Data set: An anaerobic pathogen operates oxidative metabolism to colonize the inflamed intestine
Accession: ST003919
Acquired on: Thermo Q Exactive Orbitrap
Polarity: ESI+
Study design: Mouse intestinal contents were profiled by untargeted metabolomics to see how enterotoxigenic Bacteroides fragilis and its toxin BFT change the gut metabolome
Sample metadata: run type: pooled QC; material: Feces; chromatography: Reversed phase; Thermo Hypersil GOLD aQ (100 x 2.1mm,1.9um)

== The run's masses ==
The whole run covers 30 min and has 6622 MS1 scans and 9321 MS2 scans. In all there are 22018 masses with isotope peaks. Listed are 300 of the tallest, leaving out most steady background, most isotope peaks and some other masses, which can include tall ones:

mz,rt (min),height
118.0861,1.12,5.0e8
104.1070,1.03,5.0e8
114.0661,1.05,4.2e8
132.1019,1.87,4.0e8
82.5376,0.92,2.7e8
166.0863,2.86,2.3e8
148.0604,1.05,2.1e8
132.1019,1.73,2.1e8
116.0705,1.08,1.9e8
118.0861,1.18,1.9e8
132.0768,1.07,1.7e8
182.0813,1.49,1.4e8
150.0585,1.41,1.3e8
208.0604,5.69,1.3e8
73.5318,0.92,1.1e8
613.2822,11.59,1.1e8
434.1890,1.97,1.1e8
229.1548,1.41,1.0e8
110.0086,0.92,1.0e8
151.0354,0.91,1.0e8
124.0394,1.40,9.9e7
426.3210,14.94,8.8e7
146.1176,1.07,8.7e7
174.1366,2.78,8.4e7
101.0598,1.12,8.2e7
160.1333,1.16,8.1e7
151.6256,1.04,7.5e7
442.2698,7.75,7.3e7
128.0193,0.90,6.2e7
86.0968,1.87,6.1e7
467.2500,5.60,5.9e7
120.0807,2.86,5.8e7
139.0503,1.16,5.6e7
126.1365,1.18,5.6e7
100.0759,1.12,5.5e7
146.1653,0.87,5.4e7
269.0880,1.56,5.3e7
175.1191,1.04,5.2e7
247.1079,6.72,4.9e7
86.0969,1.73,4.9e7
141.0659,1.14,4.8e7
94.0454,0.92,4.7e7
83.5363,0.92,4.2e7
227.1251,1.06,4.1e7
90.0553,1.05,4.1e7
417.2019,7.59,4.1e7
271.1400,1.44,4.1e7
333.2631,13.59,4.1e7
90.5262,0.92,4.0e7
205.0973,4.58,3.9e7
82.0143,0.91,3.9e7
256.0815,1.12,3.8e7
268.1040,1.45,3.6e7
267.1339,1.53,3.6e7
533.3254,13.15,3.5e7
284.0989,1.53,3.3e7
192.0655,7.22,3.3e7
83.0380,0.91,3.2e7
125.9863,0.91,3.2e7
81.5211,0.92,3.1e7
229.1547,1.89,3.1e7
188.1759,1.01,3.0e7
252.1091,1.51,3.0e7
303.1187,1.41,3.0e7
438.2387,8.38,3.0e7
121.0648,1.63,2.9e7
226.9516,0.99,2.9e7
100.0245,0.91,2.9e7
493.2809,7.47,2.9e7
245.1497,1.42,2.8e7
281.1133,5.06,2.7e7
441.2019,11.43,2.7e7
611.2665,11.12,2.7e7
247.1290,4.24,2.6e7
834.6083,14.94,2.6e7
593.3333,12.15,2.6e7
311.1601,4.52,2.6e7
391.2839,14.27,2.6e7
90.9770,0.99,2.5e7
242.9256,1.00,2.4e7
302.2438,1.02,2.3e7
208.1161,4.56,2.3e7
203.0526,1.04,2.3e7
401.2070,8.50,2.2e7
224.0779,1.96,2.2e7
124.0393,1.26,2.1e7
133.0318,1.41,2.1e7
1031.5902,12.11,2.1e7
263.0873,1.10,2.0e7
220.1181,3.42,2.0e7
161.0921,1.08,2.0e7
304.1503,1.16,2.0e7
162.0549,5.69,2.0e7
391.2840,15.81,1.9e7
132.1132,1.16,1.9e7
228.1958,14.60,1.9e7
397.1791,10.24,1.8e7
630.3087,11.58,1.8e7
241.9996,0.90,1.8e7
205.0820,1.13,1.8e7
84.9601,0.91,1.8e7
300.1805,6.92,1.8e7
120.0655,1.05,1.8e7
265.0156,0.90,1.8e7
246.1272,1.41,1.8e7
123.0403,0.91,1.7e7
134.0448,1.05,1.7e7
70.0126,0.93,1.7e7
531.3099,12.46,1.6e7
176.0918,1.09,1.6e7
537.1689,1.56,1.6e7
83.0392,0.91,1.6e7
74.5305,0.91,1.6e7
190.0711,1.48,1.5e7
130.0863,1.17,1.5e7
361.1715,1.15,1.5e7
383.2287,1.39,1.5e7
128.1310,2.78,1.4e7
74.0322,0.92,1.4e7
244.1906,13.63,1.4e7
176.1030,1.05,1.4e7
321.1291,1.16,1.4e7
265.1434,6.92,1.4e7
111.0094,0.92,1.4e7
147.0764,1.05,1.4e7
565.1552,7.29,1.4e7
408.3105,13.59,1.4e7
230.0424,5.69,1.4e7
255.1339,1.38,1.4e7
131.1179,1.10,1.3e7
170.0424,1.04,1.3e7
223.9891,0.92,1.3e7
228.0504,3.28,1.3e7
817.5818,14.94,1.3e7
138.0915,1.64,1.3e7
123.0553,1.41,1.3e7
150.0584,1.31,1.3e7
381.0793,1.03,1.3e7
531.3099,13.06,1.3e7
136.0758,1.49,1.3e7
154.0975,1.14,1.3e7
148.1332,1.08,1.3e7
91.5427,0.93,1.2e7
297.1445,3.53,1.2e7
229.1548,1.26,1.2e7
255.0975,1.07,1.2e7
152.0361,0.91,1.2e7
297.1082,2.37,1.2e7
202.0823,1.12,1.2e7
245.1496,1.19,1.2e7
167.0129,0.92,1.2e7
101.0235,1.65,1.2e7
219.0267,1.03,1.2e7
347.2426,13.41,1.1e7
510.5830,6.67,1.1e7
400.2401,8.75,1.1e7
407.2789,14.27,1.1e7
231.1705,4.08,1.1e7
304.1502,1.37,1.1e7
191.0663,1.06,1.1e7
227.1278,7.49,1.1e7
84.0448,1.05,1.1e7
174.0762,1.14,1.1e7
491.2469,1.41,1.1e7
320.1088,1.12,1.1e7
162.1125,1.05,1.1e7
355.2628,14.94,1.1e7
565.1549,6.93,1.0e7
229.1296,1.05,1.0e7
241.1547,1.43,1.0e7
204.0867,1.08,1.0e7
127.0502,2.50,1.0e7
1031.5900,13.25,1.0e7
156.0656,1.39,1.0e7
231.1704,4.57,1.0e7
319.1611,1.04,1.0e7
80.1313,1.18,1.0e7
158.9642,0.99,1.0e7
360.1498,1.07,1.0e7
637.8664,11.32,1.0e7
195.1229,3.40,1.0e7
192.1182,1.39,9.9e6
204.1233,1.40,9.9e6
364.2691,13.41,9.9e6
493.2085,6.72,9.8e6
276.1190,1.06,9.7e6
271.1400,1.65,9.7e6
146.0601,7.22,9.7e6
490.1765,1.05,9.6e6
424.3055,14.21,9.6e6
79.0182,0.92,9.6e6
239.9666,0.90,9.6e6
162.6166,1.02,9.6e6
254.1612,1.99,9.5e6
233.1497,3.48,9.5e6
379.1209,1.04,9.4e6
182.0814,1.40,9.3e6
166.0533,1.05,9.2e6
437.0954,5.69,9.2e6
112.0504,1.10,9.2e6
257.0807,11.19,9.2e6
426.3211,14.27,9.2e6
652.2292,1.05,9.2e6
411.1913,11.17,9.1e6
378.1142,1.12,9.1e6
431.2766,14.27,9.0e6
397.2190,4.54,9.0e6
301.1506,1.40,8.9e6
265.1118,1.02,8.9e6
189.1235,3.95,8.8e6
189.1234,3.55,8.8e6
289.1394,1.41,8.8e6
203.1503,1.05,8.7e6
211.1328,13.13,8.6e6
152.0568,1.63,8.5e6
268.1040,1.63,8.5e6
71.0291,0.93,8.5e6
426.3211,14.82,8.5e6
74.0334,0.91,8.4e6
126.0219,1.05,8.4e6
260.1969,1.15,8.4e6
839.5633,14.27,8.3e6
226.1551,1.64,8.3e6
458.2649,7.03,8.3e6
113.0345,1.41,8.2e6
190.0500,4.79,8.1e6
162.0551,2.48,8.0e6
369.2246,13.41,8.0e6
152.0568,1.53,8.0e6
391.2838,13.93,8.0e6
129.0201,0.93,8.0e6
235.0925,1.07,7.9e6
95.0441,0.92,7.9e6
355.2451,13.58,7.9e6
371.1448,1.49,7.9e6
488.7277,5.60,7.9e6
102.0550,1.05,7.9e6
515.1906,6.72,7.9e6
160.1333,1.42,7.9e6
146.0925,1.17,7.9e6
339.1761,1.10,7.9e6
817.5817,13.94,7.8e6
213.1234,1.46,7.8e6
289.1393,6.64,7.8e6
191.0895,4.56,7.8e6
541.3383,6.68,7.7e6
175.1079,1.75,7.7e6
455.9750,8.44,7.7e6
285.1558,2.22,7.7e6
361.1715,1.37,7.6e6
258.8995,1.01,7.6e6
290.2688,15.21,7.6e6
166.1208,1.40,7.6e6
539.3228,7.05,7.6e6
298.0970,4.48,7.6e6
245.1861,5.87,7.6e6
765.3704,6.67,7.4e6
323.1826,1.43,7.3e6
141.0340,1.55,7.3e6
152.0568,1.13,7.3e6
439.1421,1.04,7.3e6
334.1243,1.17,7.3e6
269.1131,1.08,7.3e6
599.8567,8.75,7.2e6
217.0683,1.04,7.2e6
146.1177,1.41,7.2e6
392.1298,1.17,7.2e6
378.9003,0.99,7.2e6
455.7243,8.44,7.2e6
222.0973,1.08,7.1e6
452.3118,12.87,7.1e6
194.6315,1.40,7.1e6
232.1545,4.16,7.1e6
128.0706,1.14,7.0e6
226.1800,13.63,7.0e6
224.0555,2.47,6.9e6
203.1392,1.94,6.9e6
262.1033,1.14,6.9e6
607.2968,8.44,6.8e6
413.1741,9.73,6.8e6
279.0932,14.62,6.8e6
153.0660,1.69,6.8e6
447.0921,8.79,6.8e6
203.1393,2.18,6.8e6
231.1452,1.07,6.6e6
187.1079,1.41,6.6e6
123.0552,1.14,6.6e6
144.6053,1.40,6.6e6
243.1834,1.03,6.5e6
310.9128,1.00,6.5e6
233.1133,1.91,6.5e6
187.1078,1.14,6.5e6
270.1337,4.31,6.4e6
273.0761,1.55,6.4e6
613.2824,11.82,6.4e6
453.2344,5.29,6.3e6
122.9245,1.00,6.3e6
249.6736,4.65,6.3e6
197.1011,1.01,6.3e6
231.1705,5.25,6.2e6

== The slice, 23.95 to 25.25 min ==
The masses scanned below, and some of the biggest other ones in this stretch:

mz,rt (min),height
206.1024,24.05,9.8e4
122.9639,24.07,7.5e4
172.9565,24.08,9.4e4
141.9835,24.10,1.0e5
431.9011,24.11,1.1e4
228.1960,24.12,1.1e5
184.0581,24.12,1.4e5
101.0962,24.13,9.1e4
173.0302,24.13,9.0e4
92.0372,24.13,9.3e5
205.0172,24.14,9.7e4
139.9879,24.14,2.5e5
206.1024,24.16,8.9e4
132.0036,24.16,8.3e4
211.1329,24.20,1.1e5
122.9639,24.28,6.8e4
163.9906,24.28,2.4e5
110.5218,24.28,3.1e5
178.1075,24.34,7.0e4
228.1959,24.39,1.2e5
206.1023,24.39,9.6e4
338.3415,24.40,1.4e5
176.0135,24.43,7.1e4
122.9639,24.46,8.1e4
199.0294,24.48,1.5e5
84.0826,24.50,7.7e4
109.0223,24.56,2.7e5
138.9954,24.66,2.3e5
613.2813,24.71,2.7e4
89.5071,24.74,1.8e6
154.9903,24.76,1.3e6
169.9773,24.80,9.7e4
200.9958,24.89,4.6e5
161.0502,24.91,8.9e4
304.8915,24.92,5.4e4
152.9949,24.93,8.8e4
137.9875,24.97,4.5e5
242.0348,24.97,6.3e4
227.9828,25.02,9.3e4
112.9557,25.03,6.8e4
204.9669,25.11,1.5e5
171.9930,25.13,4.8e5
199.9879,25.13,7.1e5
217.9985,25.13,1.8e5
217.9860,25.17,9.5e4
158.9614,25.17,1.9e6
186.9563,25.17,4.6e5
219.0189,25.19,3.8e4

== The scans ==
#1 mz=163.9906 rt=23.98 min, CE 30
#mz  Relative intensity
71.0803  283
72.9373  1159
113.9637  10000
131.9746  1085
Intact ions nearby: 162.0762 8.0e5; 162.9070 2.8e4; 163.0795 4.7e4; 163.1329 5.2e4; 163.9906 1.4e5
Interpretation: Reads as inorganic or metal-containing ion. This scan alone may not settle the call. Estimated probability 0.78.

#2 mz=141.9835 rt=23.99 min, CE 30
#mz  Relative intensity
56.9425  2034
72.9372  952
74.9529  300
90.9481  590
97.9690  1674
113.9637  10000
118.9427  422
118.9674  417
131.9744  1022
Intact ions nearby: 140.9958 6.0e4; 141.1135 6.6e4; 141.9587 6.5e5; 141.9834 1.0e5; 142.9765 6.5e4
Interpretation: Reads as inorganic or metal-containing ion. Estimated probability 0.80. The spectrum may be mixed.

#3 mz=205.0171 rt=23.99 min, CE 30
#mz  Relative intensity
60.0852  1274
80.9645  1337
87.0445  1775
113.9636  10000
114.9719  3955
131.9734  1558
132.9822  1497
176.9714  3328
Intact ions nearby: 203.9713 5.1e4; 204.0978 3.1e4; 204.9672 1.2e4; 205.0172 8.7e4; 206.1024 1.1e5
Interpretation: Reads as inorganic or metal-containing ion. Estimated probability 0.80.

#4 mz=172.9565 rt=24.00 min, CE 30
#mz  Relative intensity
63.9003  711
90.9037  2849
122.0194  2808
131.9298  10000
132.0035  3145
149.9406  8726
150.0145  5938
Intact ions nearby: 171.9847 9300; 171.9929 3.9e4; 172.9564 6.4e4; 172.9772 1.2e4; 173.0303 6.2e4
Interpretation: Reads as inorganic or metal-containing ion. Estimated probability 0.80. The spectrum may be mixed.

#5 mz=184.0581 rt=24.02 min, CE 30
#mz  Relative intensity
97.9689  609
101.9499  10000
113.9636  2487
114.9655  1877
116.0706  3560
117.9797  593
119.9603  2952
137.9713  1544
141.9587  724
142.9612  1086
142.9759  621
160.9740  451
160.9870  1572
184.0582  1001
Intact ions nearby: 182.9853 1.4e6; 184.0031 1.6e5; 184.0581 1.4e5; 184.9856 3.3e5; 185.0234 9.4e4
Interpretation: Reads as inorganic or metal-containing ion. Estimated probability 0.80. The spectrum may be mixed.

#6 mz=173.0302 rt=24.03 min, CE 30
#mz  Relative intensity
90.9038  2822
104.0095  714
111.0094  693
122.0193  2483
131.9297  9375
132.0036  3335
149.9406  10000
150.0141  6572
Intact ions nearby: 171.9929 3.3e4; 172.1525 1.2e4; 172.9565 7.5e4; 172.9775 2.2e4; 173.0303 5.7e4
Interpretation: Reads as inorganic or metal-containing ion. This scan alone may not settle the call. Estimated probability 0.78. The spectrum may be mixed.

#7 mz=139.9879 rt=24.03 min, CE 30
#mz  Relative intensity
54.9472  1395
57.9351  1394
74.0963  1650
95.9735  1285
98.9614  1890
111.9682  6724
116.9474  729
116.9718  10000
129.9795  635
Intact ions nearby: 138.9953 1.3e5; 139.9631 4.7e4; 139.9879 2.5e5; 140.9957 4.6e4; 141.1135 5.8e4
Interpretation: Reads as inorganic or metal-containing ion. Estimated probability 0.80.

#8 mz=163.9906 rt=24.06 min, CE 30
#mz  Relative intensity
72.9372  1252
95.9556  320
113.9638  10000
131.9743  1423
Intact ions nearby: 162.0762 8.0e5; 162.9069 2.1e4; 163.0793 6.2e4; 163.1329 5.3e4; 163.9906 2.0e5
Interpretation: Reads as inorganic or metal-containing ion. This scan alone may not settle the call. Estimated probability 0.78.

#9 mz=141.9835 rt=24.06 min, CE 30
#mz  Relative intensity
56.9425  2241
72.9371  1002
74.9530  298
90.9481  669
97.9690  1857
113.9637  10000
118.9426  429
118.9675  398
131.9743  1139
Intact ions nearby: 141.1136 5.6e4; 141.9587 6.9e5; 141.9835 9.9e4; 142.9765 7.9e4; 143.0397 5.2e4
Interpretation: Reads as inorganic or metal-containing ion. Estimated probability 0.80. The spectrum may be mixed.

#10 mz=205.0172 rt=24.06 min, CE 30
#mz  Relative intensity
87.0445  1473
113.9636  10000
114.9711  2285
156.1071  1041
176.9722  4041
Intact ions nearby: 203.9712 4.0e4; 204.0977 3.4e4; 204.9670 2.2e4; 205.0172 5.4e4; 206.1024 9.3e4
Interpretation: Reads as inorganic or metal-containing ion. Estimated probability 0.80.

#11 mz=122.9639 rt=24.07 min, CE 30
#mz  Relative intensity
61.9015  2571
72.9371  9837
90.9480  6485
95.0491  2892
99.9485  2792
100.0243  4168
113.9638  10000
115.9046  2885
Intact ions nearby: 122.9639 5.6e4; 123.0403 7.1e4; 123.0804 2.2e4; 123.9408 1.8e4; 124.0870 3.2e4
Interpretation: Reads as inorganic or metal-containing ion. Estimated probability 0.80. The spectrum may be mixed.

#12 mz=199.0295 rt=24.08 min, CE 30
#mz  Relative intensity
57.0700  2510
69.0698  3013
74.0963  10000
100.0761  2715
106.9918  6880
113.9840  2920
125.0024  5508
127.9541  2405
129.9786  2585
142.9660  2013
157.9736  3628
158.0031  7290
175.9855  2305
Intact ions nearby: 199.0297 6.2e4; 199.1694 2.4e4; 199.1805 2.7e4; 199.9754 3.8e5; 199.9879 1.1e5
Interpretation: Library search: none. Formula: undetermined. The spectrum may be mixed.

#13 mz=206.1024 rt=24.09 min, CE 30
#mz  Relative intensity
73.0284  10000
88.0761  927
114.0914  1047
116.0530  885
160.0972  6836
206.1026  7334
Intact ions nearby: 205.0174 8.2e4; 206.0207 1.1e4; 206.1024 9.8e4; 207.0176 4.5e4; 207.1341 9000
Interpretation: C8H16NO5+; most likely C8H15NO5 as [M+H]+. No structure assigned. Estimated probability 0.89.
Ranked candidates for C8H15NO5 [M+H]+:
O=COCCN(CCO)CCOC=O (in silico) (0.12)
other (0.88)
Assigned peaks:
206.1026 = precursor
160.0972 = C7H14NO3+ (loss of CH2O2)
114.0914 = C6H12NO+ (loss of C2H4O4)
88.0761 = C4H10NO+ (loss of C4H6O4)
73.0284 = C3H5O2+ (loss of C5H11NO3)

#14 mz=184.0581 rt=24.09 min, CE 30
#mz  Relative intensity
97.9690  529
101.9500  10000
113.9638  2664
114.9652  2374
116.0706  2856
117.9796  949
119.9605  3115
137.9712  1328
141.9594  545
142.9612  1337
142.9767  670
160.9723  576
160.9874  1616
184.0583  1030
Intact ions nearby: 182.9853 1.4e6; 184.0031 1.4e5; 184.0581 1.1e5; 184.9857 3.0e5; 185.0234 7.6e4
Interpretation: Reads as inorganic or metal-containing ion. Estimated probability 0.80. The spectrum may be mixed.

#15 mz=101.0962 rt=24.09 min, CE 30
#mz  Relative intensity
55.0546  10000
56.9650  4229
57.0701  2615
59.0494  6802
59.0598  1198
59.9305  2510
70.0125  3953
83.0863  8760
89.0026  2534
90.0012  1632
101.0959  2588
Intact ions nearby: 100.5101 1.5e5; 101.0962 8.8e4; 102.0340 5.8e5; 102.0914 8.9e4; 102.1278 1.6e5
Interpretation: C6H13O+; most likely C6H12O as [M+H]+. No structure assigned. Estimated probability 0.90. The spectrum may be mixed.
Ranked candidates for C6H12O [M+H]+:
Methyl isobutyl ketone, CC(=O)CC(C)C (0.34)
3-Hexen-1-ol, CCC=CCCO (0.03)
Ethyl isopropyl ketone, CCC(=O)C(C)C (0.03)
other (0.60)
Assigned peaks:
101.0959 = precursor
83.0863 = C6H11+ (loss of H2O)
59.0494 = C3H7O+ (loss of C3H6)
57.0701 = C4H9+ (loss of C2H4O)
55.0546 = C4H7+ (loss of C2H6O)

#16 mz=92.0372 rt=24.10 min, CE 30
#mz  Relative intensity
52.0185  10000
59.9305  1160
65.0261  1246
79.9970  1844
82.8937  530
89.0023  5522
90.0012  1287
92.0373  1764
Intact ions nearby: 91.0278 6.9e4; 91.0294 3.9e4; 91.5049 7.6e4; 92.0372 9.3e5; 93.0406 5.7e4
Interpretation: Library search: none. Formula: undetermined. Losses from the precursor: HCN to 65.0261. Low-mass fragments fit 52.0185 C3H2N+.

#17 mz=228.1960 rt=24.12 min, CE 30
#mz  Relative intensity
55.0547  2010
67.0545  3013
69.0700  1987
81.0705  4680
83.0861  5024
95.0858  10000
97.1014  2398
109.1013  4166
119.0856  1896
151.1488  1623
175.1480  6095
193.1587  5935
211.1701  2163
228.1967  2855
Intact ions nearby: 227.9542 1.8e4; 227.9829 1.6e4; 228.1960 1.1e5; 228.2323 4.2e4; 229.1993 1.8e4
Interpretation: Composition C13H26NO2+; not identified further. Estimated probability 1.00.
Assigned peaks:
228.1967 = precursor
211.1701 = C13H23O2+ (loss of NH3)
193.1587 = C13H21O+ (loss of H2O + NH3)
175.1480 = C13H19+ (loss of 2 H2O + NH3)
151.1488 = C11H19+ (loss of C2H7NO2)
119.0856 = C9H11+
109.1013 = C8H13+ (loss of C5H13NO2)
97.1014 = C7H13+ (loss of C6H13NO2)
95.0858 = C7H11+ (loss of C6H15NO2)
83.0861 = C6H11+ (loss of C7H15NO2)
81.0705 = C6H9+ (loss of C7H17NO2)
69.0700 = C5H9+ (loss of C8H17NO2)
67.0545 = C5H7+ (loss of C8H19NO2)
55.0547 = C4H7+ (loss of C9H19NO2)

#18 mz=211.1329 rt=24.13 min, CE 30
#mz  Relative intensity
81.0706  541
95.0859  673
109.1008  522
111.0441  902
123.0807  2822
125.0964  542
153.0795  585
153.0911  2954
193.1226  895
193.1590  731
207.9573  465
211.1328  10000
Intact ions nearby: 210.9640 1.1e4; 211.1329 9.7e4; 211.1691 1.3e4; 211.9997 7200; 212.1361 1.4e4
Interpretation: Composition C12H19O3+; not identified further. Estimated probability 1.00.
Assigned peaks:
211.1328 = precursor
193.1226 = C12H17O2+ (loss of H2O)
153.0911 = C9H13O2+ (loss of C3H6O)
125.0964 = C8H13O+ (loss of C4H6O2)
123.0807 = C8H11O+ (loss of C4H8O2)
111.0441 = C6H7O2+ (loss of C6H12O)
109.1008 = C8H13+ (loss of C4H6O3)
95.0859 = C7H11+ (loss of C5H8O3)
81.0706 = C6H9+ (loss of C6H10O3)

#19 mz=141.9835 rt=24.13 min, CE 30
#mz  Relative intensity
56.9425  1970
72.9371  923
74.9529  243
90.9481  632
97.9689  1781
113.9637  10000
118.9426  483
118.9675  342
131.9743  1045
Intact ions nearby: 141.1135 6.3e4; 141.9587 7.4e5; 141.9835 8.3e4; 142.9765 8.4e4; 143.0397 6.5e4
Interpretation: Reads as inorganic or metal-containing ion. Estimated probability 0.80. The spectrum may be mixed.

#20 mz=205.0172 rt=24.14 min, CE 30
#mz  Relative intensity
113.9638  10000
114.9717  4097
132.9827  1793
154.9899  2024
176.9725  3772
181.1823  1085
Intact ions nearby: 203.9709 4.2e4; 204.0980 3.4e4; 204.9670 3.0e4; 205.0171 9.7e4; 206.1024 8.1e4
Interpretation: Reads as inorganic or metal-containing ion. Estimated probability 0.80.

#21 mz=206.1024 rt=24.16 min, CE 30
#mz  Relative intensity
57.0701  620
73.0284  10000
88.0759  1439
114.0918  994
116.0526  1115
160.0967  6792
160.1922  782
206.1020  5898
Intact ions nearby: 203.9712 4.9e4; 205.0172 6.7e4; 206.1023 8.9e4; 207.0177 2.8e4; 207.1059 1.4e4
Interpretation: C8H16NO5+; most likely C8H15NO5 as [M+H]+. No structure assigned. Estimated probability 0.88. Class: Carboxylic acids and derivatives.
Ranked candidates for C8H15NO5 [M+H]+:
O=COCCN(CCO)CCOC=O (in silico) (0.12)
other (0.88)
Assigned peaks:
206.1020 = precursor
160.0967 = C7H14NO3+ (loss of CH2O2)
114.0918 = C6H12NO+ (loss of C2H4O4)
88.0759 = C4H10NO+ (loss of C4H6O4)
73.0284 = C3H5O2+ (loss of C5H11NO3)
57.0701 = C4H9+ (loss of C4H7NO5)

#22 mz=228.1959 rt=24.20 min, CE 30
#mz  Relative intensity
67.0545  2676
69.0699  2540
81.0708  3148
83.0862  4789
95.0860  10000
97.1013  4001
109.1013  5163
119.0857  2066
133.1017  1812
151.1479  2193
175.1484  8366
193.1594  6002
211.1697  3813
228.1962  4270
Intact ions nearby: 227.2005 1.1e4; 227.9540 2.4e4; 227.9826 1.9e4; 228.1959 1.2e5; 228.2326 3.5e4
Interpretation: Composition C13H26NO2+; not identified further. Estimated probability 1.00.
Assigned peaks:
228.1962 = precursor
211.1697 = C13H23O2+ (loss of NH3)
193.1594 = C13H21O+ (loss of H2O + NH3)
175.1484 = C13H19+ (loss of 2 H2O + NH3)
151.1479 = C11H19+ (loss of C2H7NO2)
133.1017 = C10H13+
119.0857 = C9H11+
109.1013 = C8H13+ (loss of C5H13NO2)
97.1013 = C7H13+ (loss of C6H13NO2)
95.0860 = C7H11+ (loss of C6H15NO2)
83.0862 = C6H11+ (loss of C7H15NO2)
81.0708 = C6H9+ (loss of C7H17NO2)
69.0699 = C5H9+ (loss of C8H17NO2)
67.0545 = C5H7+ (loss of C8H19NO2)

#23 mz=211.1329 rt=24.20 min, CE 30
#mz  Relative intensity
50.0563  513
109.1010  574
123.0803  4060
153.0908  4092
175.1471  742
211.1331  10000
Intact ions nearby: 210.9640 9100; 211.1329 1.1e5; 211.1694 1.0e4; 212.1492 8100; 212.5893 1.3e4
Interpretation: Composition C12H19O3+; not identified further. Estimated probability 0.99.
Assigned peaks:
211.1331 = precursor
153.0908 = C9H13O2+ (loss of C3H6O)
123.0803 = C8H11O+ (loss of C4H8O2)
109.1010 = C8H13+ (loss of C4H6O3)

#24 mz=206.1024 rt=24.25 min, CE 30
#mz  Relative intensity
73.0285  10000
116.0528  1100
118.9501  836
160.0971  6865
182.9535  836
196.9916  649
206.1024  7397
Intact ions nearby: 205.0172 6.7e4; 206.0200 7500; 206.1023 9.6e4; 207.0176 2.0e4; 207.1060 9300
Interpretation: C8H16NO5+; most likely C8H15NO5 as [M+H]+. No structure assigned. Estimated probability 0.86.
Ranked candidates for C8H15NO5 [M+H]+:
O=COCCN(CCO)CCOC=O (in silico) (0.12)
other (0.88)
Assigned peaks:
206.1024 = precursor
160.0971 = C7H14NO3+ (loss of CH2O2)
73.0285 = C3H5O2+ (loss of C5H11NO3)

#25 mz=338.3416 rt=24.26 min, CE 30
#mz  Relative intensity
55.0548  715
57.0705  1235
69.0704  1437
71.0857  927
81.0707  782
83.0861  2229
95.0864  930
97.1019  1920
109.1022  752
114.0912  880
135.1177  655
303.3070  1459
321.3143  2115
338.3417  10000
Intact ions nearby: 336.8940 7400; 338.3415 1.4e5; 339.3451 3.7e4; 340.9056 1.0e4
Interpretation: [M+H]+ of FA 22:1 amide, C22H43NO. Estimated probability 0.95.
Assigned peaks:
338.3417 = precursor
135.1177 = C10H15+
114.0912 = C6H12NO+
109.1022 = C8H13+
97.1019 = C7H13+
95.0864 = C7H11+
83.0861 = C6H11+
81.0707 = C6H9+
71.0857 = C5H11+
69.0704 = C5H9+
57.0705 = C4H9+
55.0548 = C4H7+

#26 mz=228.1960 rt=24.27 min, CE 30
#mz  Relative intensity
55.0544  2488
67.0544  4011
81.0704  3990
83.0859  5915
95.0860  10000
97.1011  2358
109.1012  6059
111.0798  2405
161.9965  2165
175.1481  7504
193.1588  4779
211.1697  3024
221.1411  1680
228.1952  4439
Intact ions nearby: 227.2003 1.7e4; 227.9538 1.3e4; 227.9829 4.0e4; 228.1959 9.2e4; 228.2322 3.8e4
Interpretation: Composition C13H26NO2+; not identified further. Estimated probability 1.00.
Assigned peaks:
228.1952 = precursor
211.1697 = C13H23O2+ (loss of NH3)
193.1588 = C13H21O+ (loss of H2O + NH3)
175.1481 = C13H19+ (loss of 2 H2O + NH3)
111.0798 = C7H11O+ (loss of C6H15NO)
109.1012 = C8H13+ (loss of C5H13NO2)
97.1011 = C7H13+ (loss of C6H13NO2)
95.0860 = C7H11+ (loss of C6H15NO2)
83.0859 = C6H11+ (loss of C7H15NO2)
81.0704 = C6H9+ (loss of C7H17NO2)
67.0544 = C5H7+ (loss of C8H19NO2)
55.0544 = C4H7+ (loss of C9H19NO2)

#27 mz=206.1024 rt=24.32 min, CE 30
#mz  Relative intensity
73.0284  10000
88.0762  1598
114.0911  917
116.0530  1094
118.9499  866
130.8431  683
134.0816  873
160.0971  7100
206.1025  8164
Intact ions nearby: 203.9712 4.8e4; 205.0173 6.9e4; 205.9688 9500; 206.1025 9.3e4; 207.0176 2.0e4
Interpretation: C8H16NO5+; most likely C8H15NO5 as [M+H]+. No structure assigned. Estimated probability 0.88.
Ranked candidates for C8H15NO5 [M+H]+:
O=COCCN(CCO)CCOC=O (in silico) (0.12)
other (0.88)
Assigned peaks:
206.1025 = precursor
160.0971 = C7H14NO3+ (loss of CH2O2)
134.0816 = C5H12NO3+ (loss of C3H4O2)
114.0911 = C6H12NO+ (loss of C2H4O4)
88.0762 = C4H10NO+ (loss of C4H6O4)
73.0284 = C3H5O2+ (loss of C5H11NO3)

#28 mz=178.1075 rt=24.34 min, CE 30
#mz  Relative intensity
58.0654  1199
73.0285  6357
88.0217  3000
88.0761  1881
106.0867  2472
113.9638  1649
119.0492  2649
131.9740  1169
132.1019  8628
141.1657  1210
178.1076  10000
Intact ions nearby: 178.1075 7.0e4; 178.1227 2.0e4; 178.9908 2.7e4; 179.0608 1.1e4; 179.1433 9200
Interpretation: Composition C7H16NO4+; not identified further. Estimated probability 1.00.
Ranked candidates for C7H15NO4 [M+H]+:
2-[bis(2-hydroxyethyl)amino]ethyl formate, O=COCCN(CCO)CCO (0.31)
other (0.69)
Assigned peaks:
178.1076 = precursor
132.1019 = C6H14NO2+ (loss of CH2O2)
106.0867 = C4H12NO2+ (loss of C3H4O2)
88.0761 = C4H10NO+ (loss of C3H6O3)
73.0285 = C3H5O2+ (loss of C4H11NO2)
58.0654 = C3H8N+ (loss of C4H8O4)

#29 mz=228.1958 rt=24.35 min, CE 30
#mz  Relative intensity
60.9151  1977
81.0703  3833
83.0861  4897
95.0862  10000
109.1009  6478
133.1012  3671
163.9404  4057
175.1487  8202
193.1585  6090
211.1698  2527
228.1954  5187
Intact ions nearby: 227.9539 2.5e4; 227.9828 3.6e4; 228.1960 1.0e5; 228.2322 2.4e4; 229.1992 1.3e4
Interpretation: Composition C13H26NO2+; not identified further. Estimated probability 1.00.
Assigned peaks:
228.1954 = precursor
211.1698 = C13H23O2+ (loss of NH3)
193.1585 = C13H21O+ (loss of H2O + NH3)
175.1487 = C13H19+ (loss of 2 H2O + NH3)
133.1012 = C10H13+
109.1009 = C8H13+ (loss of C5H13NO2)
95.0862 = C7H11+ (loss of C6H15NO2)
83.0861 = C6H11+ (loss of C7H15NO2)
81.0703 = C6H9+ (loss of C7H17NO2)

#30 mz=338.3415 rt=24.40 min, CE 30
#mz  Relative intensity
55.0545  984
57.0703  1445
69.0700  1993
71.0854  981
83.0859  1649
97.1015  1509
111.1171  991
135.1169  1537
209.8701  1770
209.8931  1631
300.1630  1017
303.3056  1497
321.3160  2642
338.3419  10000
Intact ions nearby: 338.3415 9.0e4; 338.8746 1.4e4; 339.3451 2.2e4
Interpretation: Composition C22H44NO+; not identified further. Estimated probability 1.00.
Assigned peaks:
338.3419 = precursor
321.3160 = C22H41O+ (loss of NH3)
303.3056 = C22H39+ (loss of H2O + NH3)
135.1169 = C10H15+
111.1171 = C8H15+
97.1015 = C7H13+
83.0859 = C6H11+
71.0854 = C5H11+
69.0700 = C5H9+
57.0703 = C4H9+
55.0545 = C4H7+

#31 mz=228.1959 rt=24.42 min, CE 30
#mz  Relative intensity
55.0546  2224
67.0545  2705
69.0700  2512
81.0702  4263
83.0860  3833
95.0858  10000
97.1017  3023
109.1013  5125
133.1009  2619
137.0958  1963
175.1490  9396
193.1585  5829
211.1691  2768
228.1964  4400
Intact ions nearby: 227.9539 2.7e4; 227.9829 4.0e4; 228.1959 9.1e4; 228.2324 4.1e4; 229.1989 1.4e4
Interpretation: Composition C13H26NO2+; not identified further. Estimated probability 1.00.
Assigned peaks:
228.1964 = precursor
211.1691 = C13H23O2+ (loss of NH3)
193.1585 = C13H21O+ (loss of H2O + NH3)
175.1490 = C13H19+ (loss of 2 H2O + NH3)
133.1009 = C10H13+
109.1013 = C8H13+ (loss of C5H13NO2)
97.1017 = C7H13+ (loss of C6H13NO2)
95.0858 = C7H11+ (loss of C6H15NO2)
83.0860 = C6H11+ (loss of C7H15NO2)
81.0702 = C6H9+ (loss of C7H17NO2)
69.0700 = C5H9+ (loss of C8H17NO2)
67.0545 = C5H7+ (loss of C8H19NO2)
55.0546 = C4H7+ (loss of C9H19NO2)

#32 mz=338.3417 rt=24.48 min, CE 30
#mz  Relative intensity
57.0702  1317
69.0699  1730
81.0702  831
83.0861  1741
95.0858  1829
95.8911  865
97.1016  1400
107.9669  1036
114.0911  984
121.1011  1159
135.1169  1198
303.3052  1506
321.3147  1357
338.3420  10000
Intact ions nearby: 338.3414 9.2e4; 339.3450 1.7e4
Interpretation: [M+H]+ of FA 22:1 amide, C22H43NO. Estimated probability 0.94.
Assigned peaks:
338.3420 = precursor
321.3147 = C22H41O+ (loss of NH3)
303.3052 = C22H39+ (loss of H2O + NH3)
135.1169 = C10H15+
121.1011 = C9H13+
114.0911 = C6H12NO+
97.1016 = C7H13+
95.0858 = C7H11+
83.0861 = C6H11+
81.0702 = C6H9+
69.0699 = C5H9+
57.0702 = C4H9+

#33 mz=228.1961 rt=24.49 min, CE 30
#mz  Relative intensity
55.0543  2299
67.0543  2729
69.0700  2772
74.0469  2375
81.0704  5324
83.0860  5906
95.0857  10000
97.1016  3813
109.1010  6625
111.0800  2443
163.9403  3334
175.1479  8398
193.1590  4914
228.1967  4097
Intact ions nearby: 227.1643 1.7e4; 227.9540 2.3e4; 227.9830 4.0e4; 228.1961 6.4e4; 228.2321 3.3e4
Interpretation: Composition C13H26NO2+; not identified further. Estimated probability 1.00.
Assigned peaks:
228.1967 = precursor
193.1590 = C13H21O+ (loss of H2O + NH3)
175.1479 = C13H19+ (loss of 2 H2O + NH3)
111.0800 = C7H11O+ (loss of C6H15NO)
109.1010 = C8H13+ (loss of C5H13NO2)
97.1016 = C7H13+ (loss of C6H13NO2)
95.0857 = C7H11+ (loss of C6H15NO2)
83.0860 = C6H11+ (loss of C7H15NO2)
81.0704 = C6H9+ (loss of C7H17NO2)
69.0700 = C5H9+ (loss of C8H17NO2)
67.0543 = C5H7+ (loss of C8H19NO2)
55.0543 = C4H7+ (loss of C9H19NO2)

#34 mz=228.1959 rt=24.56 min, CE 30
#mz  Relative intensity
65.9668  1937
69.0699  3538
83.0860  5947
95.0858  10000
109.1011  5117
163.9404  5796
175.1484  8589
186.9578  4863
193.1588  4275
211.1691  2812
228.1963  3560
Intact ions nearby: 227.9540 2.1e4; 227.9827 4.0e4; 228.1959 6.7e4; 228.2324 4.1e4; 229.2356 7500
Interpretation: Composition C13H26NO2+; not identified further. Estimated probability 1.00.
Assigned peaks:
228.1963 = precursor
211.1691 = C13H23O2+ (loss of NH3)
193.1588 = C13H21O+ (loss of H2O + NH3)
175.1484 = C13H19+ (loss of 2 H2O + NH3)
109.1011 = C8H13+ (loss of C5H13NO2)
95.0858 = C7H11+ (loss of C6H15NO2)
83.0860 = C6H11+ (loss of C7H15NO2)
69.0699 = C5H9+ (loss of C8H17NO2)

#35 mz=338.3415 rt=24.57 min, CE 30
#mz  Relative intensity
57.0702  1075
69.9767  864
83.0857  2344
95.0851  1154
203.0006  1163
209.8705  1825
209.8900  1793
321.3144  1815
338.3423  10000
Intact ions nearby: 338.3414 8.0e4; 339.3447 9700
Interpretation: Composition C22H44NO+; not identified further. Estimated probability 1.00.
Assigned peaks:
338.3423 = precursor
321.3144 = C22H41O+ (loss of NH3)
95.0851 = C7H11+
83.0857 = C6H11+
57.0702 = C4H9+

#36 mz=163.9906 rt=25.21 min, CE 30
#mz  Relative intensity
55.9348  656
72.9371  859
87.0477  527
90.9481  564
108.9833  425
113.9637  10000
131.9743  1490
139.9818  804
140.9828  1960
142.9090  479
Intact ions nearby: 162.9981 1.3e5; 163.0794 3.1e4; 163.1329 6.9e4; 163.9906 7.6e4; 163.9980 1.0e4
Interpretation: Reads as inorganic or metal-containing ion. Estimated probability 0.80.

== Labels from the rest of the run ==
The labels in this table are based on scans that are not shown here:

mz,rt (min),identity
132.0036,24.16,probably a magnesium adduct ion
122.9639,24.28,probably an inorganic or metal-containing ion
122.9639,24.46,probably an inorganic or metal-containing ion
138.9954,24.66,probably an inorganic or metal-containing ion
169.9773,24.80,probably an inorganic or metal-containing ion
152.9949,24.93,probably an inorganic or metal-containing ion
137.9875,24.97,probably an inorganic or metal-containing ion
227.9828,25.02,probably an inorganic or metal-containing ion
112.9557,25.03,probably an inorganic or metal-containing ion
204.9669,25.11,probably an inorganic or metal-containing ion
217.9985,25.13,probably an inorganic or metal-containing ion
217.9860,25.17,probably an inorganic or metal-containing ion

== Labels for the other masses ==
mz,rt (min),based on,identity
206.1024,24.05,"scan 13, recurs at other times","probably C8H15NO5 [M+H]+ (perhaps background, or a peak's tail)"
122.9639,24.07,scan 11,probably an inorganic or metal-containing ion
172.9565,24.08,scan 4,probably an inorganic or metal-containing ion
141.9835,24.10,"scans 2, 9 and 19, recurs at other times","probably an inorganic or metal-containing ion (perhaps background, or a peak's tail)"
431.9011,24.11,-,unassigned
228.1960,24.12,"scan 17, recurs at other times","C13H26NO2+ (perhaps background, or a peak's tail)"
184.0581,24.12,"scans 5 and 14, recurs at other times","probably an inorganic or metal-containing ion (perhaps background, or a peak's tail)"
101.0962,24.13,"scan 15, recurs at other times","probably C6H12O [M+H]+ (the spectrum may be mixed) (perhaps background, or a peak's tail)"
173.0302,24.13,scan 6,probably an inorganic or metal-containing ion
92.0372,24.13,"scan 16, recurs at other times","unassigned (perhaps background, or a peak's tail)"
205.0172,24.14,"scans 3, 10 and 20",probably an inorganic or metal-containing ion
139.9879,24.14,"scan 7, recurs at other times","probably an inorganic or metal-containing ion (perhaps background, or a peak's tail)"
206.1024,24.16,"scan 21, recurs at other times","probably C8H15NO5 [M+H]+ (perhaps background, or a peak's tail)"
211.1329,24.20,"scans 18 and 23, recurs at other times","C12H19O3+ (perhaps background, or a peak's tail)"
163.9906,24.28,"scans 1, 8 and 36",probably an inorganic or metal-containing ion
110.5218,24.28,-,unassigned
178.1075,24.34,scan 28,C7H16NO4+
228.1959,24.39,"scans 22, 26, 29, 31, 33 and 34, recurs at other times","C13H26NO2+ (perhaps background, or a peak's tail)"
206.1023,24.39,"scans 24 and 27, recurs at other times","probably C8H15NO5 [M+H]+ (perhaps background, or a peak's tail)"
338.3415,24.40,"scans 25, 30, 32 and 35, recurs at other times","FA 22:1 amide, C22H43NO [M+H]+, usually a lab contaminant (perhaps background, or a peak's tail)"
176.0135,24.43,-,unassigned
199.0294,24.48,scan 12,unassigned
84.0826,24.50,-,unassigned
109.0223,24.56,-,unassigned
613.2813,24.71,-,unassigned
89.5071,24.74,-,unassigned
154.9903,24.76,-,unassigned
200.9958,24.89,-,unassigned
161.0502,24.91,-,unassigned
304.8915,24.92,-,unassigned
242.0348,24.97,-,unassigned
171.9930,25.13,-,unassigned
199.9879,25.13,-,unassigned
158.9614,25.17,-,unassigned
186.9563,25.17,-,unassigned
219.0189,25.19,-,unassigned